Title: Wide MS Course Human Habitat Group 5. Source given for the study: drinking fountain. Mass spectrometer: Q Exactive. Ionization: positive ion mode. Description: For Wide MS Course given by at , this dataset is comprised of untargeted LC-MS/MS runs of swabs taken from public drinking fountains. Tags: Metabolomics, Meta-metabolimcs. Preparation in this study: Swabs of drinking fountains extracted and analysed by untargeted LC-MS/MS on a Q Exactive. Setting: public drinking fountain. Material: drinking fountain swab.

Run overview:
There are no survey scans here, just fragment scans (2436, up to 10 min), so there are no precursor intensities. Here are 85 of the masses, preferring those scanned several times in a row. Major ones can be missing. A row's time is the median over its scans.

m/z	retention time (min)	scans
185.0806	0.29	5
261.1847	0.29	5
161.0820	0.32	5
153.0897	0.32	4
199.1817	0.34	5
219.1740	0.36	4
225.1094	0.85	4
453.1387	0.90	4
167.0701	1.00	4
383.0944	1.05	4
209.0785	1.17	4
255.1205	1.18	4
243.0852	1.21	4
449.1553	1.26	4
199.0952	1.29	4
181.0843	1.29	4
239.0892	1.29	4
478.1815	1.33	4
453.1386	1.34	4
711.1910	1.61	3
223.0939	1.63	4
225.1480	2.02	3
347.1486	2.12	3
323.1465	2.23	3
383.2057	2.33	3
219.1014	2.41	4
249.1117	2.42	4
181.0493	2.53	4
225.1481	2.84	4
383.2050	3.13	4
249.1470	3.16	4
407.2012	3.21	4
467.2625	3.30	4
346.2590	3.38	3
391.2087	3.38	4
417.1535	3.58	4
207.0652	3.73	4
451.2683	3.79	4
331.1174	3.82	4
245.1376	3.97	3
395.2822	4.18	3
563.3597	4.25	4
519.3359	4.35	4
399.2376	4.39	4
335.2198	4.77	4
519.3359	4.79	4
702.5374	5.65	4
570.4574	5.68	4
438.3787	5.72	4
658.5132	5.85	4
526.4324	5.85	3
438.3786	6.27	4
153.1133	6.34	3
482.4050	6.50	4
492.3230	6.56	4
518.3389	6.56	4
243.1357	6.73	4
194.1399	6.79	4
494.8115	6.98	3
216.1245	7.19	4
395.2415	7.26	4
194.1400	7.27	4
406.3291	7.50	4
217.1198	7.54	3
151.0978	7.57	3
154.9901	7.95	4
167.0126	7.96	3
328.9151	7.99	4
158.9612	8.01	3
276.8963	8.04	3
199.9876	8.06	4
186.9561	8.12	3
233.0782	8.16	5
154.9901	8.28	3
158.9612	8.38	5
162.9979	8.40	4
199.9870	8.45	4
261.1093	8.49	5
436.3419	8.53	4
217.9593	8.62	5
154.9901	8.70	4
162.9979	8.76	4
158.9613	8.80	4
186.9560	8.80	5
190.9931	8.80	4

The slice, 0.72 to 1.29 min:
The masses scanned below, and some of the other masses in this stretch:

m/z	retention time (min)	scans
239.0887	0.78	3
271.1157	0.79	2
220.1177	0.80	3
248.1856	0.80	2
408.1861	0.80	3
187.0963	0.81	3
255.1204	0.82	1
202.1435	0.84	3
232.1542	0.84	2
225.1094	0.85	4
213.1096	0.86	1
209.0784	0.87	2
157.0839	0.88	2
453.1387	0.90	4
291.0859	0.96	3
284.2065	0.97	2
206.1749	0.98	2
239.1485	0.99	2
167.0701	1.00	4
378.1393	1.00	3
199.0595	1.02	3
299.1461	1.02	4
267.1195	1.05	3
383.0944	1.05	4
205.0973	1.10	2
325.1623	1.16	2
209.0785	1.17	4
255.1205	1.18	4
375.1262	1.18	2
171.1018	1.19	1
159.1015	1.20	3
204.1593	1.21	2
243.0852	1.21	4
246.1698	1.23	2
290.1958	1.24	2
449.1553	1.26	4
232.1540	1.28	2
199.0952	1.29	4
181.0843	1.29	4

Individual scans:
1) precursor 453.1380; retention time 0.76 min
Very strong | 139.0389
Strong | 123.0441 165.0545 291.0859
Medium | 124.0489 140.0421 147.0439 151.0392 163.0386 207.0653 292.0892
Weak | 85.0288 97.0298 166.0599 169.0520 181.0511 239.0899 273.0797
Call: [M+H]+ of C21H24O11; a weak lead is Catechin 7-O-glucopyranoside, OCC1OC(Oc2cc(O)c3c(c2)OC(c2ccc(O)c(O)c2)C(O)C3)C(O)C(O)C1O or something close to it. Estimated probability 0.50.
Fragment ions:
  123.0441: C7H7O2+
  139.0389: C7H7O3+
  147.0439: C9H7O2+
  151.0392: C8H7O3+
  163.0386: C9H7O3+
  165.0545: C9H9O3+
  207.0653: C11H11O4+
  291.0859: C15H15O6+

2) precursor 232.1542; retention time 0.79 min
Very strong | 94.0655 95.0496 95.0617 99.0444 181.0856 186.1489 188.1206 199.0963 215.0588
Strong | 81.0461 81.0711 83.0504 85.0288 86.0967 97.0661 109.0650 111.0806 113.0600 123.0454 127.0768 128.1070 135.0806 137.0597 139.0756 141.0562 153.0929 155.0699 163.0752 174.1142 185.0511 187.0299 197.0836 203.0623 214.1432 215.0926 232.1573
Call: Tentative composition C11H22NO4+.

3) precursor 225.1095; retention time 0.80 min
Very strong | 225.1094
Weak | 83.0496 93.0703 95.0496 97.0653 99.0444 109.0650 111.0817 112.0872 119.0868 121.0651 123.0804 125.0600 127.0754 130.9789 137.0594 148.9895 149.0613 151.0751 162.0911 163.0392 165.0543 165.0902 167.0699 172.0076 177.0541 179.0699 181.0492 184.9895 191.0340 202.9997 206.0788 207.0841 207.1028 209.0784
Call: Tentative composition C10H18NaO4+. A better scan would help confirm this.

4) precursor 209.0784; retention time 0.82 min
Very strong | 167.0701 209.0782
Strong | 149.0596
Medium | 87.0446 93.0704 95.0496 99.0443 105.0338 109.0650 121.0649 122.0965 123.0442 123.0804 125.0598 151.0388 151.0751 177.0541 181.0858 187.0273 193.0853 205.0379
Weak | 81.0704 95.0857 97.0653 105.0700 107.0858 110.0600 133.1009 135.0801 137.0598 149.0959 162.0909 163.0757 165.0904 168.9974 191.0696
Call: Likely formula C9H14O4 ([M+Na]+, ion C9H14NaO4+). Another ion of the same compound would help confirm this. Estimated probability 0.89.
Fragment ions:
  87.0446: C4H7O2+
  93.0704: C7H9+
  95.0496: C6H7O+
  99.0443: C5H7O2+
  105.0338: C7H5O+
  109.0650: C7H9O+
  121.0649: C8H9O+
  123.0442: C7H7O2+
  125.0598: C7H9O2+ loss of C2H5NaO2
  149.0596: C9H9O2+
  151.0751: C9H11O2+
  167.0701: C9H11O3+
  209.0782: precursor

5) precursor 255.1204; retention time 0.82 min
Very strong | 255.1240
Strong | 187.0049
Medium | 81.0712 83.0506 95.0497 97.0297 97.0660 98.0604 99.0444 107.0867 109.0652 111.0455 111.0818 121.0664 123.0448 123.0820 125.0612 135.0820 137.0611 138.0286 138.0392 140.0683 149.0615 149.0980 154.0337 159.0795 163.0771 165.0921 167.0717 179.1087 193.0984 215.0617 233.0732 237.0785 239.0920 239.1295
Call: By mass alone: 99.0444 C5H7O2+, 98.0604 C5H8NO+.

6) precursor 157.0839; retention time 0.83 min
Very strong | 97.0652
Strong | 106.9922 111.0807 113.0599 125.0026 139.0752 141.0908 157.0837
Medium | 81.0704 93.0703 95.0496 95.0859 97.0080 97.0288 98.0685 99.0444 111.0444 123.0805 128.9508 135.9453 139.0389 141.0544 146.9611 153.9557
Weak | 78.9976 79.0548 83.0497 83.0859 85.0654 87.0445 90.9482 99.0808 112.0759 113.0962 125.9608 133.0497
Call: Tentative composition C6H14NaO3+. The call may need more than this one scan.

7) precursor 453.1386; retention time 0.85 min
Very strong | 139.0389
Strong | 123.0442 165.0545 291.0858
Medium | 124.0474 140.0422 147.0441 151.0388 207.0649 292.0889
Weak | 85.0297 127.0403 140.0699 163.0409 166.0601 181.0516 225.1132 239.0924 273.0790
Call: [M+H]+ of C21H24O11; a weak lead is Catechin 7-O-glucopyranoside, OCC1OC(Oc2cc(O)c3c(c2)OC(c2ccc(O)c(O)c2)C(O)C3)C(O)C(O)C1O or something close to it. Estimated probability 0.50.
Fragment ions:
  123.0442: C7H7O2+
  139.0389: C7H7O3+
  147.0441: C9H7O2+
  151.0388: C8H7O3+
  165.0545: C9H9O3+
  207.0649: C11H11O4+
  291.0858: C15H15O6+

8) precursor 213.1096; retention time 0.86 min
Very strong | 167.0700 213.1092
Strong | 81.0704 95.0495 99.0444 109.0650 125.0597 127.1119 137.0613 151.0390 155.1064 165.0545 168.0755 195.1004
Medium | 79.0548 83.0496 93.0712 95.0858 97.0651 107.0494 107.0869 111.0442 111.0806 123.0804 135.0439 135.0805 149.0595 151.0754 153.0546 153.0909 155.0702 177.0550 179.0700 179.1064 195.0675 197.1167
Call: Tentative composition C9H18NaO4+. The call may need more than this one scan.

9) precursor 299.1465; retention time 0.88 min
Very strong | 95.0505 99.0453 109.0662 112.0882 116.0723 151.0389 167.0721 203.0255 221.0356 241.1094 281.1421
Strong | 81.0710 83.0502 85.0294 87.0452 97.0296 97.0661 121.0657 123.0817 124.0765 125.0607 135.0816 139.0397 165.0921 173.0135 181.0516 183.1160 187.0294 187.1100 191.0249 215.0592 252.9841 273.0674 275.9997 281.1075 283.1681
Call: By mass alone: 121.0657 C8H9O+, 85.0294 C4H5O2+.

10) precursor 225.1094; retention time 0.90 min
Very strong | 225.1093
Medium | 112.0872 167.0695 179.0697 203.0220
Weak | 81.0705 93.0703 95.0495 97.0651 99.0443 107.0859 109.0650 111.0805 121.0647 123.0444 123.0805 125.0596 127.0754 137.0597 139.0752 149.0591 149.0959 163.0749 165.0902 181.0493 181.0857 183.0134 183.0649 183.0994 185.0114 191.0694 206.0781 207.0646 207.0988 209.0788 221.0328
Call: Tentative composition C10H18NaO4+.

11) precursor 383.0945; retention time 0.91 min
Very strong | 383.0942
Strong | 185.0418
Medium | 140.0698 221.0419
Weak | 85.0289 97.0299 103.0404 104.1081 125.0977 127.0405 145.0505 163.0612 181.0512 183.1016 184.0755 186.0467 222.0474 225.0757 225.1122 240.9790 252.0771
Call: Likely formula C15H20O10 ([M+Na]+, ion C15H20NaO10+). Estimated probability 0.95.
Fragment ions:
  85.0289: C4H5O2+
  183.1016: C10H15O3+
  185.0418: C6H10NaO5+
  221.0419: C9H10NaO5+
  225.1122: C12H17O4+
  383.0942: precursor
Chance of each structure for C15H20O10 [M+Na]+:
  11% Benzoic acid + 1O, 2MeO, O-Hex, COc1cc(C(=O)OC2OC(CO)C(O)C(O)C2O)cc(OC)c1O
  10% Glucosyringic acid, COc1cc(C(=O)O)cc(OC)c1OC1OC(CO)C(O)C(O)C1O
  6% COc1cc(C(=O)OC2OC(CO)C(O)C(O)C2O)cc(O)c1OC
  73% other

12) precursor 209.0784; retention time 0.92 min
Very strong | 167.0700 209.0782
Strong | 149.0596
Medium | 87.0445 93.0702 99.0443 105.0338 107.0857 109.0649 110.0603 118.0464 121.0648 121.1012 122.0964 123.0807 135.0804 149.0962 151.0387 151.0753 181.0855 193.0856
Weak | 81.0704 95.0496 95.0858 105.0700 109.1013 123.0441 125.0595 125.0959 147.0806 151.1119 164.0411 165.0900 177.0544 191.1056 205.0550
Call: Likely formula C9H14O4 ([M+Na]+, ion C9H14NaO4+). Another ion of the same compound would help confirm this. Estimated probability 0.89.
Fragment ions:
  87.0445: C4H7O2+
  93.0702: C7H9+
  99.0443: C5H7O2+
  105.0338: C7H5O+
  107.0857: C8H11+
  109.0649: C7H9O+
  121.0648: C8H9O+
  149.0596: C9H9O2+
  151.0753: C9H11O2+
  167.0700: C9H11O3+
  209.0782: precursor

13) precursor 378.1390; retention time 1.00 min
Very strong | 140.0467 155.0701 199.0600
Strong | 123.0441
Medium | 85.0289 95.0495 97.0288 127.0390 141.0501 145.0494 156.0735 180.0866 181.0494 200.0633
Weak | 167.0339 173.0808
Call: Comes out with scan 11, and the two masses fit one molecule, C15H20O10, as [M+Na]+ there and [M+NH4]+ here. [M+NH4]+ of C15H20O10: Glucosyringic acid, COc1cc(C(=O)O)cc(OC)c1OC1OC(CO)C(O)C(O)C1O, or an isomer much like it. Estimated probability 0.94. Class: Tannins.
Fragment ions:
  85.0289: C4H5O2+
  95.0495: C6H7O+
  97.0288: C5H5O2+
  123.0441: C7H7O2+
  127.0390: C6H7O3+
  140.0467: C7H8O3+•
  145.0494: C6H9O4+
  155.0701: C8H11O3+
  180.0866: C6H14NO5+
  181.0494: C9H9O4+
  199.0600: C9H11O5+
Chance of each structure for C15H20O10 [M+NH4]+:
  40% Glucosyringic acid, COc1cc(C(=O)O)cc(OC)c1OC1OC(CO)C(O)C(O)C1O
  12% Benzoic acid + 1O, 2MeO, O-Hex, COc1cc(C(=O)OC2OC(CO)C(O)C(O)C2O)cc(OC)c1O
  48% other

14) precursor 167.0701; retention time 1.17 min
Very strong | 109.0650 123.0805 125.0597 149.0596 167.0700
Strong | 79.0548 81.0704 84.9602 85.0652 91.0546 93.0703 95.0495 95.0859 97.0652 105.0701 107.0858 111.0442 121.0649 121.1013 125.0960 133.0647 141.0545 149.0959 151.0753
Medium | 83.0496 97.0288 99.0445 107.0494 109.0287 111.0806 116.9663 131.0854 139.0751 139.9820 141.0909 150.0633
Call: Composition C9H11O3+; not identified further. Estimated probability 1.00.
Fragment ions:
  79.0548: C6H7+ loss of C3H4O3
  81.0704: C6H9+ loss of C3H2O3
  83.0496: C5H7O+ loss of C4H4O2
  85.0652: C5H9O+ loss of C4H2O2
  91.0546: C7H7+ loss of C2H4O3
  93.0703: C7H9+ loss of C2H2O3
  95.0495: C6H7O+ loss of C3H4O2
  95.0859: C7H11+ loss of C2O3
  97.0288: C5H5O2+ loss of C4H6O
  97.0652: C6H9O+ loss of C3H2O2
  99.0445: C5H7O2+ loss of C4H4O
  105.0701: C8H9+ loss of CH2O3
  107.0494: C7H7O+ loss of C2H4O2
  109.0287: C6H5O2+ loss of C3H6O
  109.0650: C7H9O+ loss of C2H2O2
  111.0442: C6H7O2+ loss of C3H4O
  111.0806: C7H11O+ loss of C2O2
  121.0649: C8H9O+ loss of CH2O2
  125.0597: C7H9O2+ loss of C2H2O
  139.0751: C8H11O2+ loss of CO
  141.0545: C7H9O3+ loss of C2H2
  149.0596: C9H9O2+ loss of H2O
  167.0700: precursor

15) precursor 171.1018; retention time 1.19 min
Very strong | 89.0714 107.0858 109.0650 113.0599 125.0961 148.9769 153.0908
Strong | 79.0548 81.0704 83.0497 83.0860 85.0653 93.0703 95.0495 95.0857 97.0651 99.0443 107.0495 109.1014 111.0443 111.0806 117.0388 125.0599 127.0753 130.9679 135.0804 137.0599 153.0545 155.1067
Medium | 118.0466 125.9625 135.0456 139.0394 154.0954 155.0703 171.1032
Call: Composition C9H15O3+; not identified further. Estimated probability 1.00.
Fragment ions:
  79.0548: C6H7+ loss of C3H8O3
  81.0704: C6H9+ loss of C3H6O3
  83.0497: C5H7O+ loss of C4H8O2
  83.0860: C6H11+ loss of C3H4O3
  85.0653: C5H9O+ loss of C4H6O2
  93.0703: C7H9+ loss of C2H6O3
  95.0495: C6H7O+ loss of C3H8O2
  95.0857: C7H11+ loss of C2H4O3
  97.0651: C6H9O+ loss of C3H6O2
  99.0443: C5H7O2+ loss of C4H8O
  107.0495: C7H7O+
  107.0858: C8H11+ loss of CH2O2 + H2O
  109.0650: C7H9O+ loss of C2H6O2
  109.1014: C8H13+ loss of CH2O3
  111.0443: C6H7O2+ loss of C3H8O
  111.0806: C7H11O+ loss of C2H4O2
  113.0599: C6H9O2+ loss of C3H6O
  125.0599: C7H9O2+ loss of C2H6O
  127.0753: C7H11O2+ loss of C2H4O
  137.0599: C8H9O2+
  155.0703: C8H11O3+ loss of CH4
  171.1032: precursor

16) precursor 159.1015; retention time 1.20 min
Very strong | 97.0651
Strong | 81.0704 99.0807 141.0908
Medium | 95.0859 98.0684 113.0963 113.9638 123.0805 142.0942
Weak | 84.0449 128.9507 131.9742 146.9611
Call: Likely formula C8H14O3 ([M+H]+, ion C8H15O3+). Estimated probability 0.97.
Fragment ions:
  81.0704: C6H9+ loss of C2H6O3
  95.0859: C7H11+ loss of CH2O2 + H2O
  97.0651: C6H9O+ loss of C2H6O2
  99.0807: C6H11O+ loss of C2H4O2
  113.0963: C7H13O+ loss of CH2O2
  141.0908: C8H13O2+ loss of H2O

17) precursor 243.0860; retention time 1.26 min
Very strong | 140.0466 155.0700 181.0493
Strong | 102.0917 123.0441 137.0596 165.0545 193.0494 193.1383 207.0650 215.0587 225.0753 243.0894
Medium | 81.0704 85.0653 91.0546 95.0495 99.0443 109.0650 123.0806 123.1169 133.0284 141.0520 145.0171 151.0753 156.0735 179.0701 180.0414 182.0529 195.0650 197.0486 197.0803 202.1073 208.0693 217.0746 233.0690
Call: Likely formula C11H14O6 ([M+H]+, ion C11H15O6+). Estimated probability 0.97.
Fragment ions:
  81.0704: C6H9+
  85.0653: C5H9O+
  91.0546: C7H7+
  95.0495: C6H7O+
  99.0443: C5H7O2+
  109.0650: C7H9O+
  123.0441: C7H7O2+
  133.0284: C8H5O2+
  137.0596: C8H9O2+
  140.0466: C7H8O3+•
  151.0753: C9H11O2+ loss of C2H4O4
  155.0700: C8H11O3+ loss of C3H4O3
  165.0545: C9H9O3+ loss of C2H6O3
  179.0701: C10H11O3+ loss of CH2O2 + H2O
  181.0493: C9H9O4+ loss of C2H6O2
  193.0494: C10H9O4+
  195.0650: C10H11O4+ loss of CH4O2
  197.0803: C10H13O4+ loss of CH2O2
  207.0650: C11H11O4+ loss of 2 H2O
  225.0753: C11H13O5+ loss of H2O
Chance of each structure for C11H14O6 [M+H]+:
  48% 2,3-dihydroxy-1-(4-hydroxy-3,5-dimethoxyphenyl)propan-1-one, COc1cc(C(=O)C(O)CO)cc(OC)c1O
  4% methyl 2-hydroxy-2-(4-hydroxy-3,5-dimethoxyphenyl)acetate, COC(=O)C(O)c1cc(OC)c(O)c(OC)c1
  48% other

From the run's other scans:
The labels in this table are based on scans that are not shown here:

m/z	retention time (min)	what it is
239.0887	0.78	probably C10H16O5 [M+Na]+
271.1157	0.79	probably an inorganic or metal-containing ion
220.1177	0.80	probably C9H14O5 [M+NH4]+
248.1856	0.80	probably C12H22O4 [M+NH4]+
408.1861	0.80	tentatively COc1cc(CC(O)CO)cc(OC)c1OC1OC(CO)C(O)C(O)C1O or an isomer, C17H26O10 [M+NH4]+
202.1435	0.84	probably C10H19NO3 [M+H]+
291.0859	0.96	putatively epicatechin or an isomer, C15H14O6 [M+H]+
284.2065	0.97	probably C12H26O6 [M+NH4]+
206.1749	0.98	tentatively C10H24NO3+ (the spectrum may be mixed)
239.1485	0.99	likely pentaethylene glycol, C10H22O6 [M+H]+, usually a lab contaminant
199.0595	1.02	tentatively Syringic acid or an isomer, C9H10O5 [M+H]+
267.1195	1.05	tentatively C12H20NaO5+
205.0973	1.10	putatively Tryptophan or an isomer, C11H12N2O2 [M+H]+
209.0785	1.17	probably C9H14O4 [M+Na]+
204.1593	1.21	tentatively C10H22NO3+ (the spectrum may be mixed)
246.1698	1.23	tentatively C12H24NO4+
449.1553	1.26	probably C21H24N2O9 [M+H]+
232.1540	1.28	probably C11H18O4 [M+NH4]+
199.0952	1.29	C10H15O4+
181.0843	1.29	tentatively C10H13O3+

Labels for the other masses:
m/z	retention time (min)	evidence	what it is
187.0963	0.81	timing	probably [M+H]+ of the molecule that gives 209.0784 (C9H14O4)
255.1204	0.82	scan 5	no label
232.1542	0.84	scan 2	tentatively C11H22NO4+
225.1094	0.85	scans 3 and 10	tentatively C10H18NaO4+
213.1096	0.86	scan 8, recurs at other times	tentatively C9H18NaO4+ (perhaps background, or a peak's tail)
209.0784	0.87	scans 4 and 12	probably C9H14O4 [M+Na]+
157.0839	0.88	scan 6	tentatively C6H14NaO3+
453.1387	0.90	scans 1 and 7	tentatively Catechin 7-O-glucopyranoside or an isomer, C21H24O11 [M+H]+
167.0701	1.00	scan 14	C9H11O3+
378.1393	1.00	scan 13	Glucosyringic acid or an isomer, C15H20O10 [M+NH4]+
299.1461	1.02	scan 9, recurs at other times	no label (perhaps background, or a peak's tail)
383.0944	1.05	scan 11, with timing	probably [M+Na]+ of the molecule that gives 378.1393 (Glucosyringic acid or an isomer)
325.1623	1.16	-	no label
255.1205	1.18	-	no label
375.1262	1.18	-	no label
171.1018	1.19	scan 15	C9H15O3+
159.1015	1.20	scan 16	probably C8H14O3 [M+H]+
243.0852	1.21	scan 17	probably C11H14O6 [M+H]+
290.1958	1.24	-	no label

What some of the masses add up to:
- At 0.87 min, 2 masses probably come from one molecule, C9H14O4: 209.0784 [M+Na]+ and 187.0963 [M+H]+.
- At 1.00 min, 2 masses probably come from one molecule, Glucosyringic acid or an isomer (C15H20O10): 378.1393 [M+NH4]+ and 383.0944 [M+Na]+.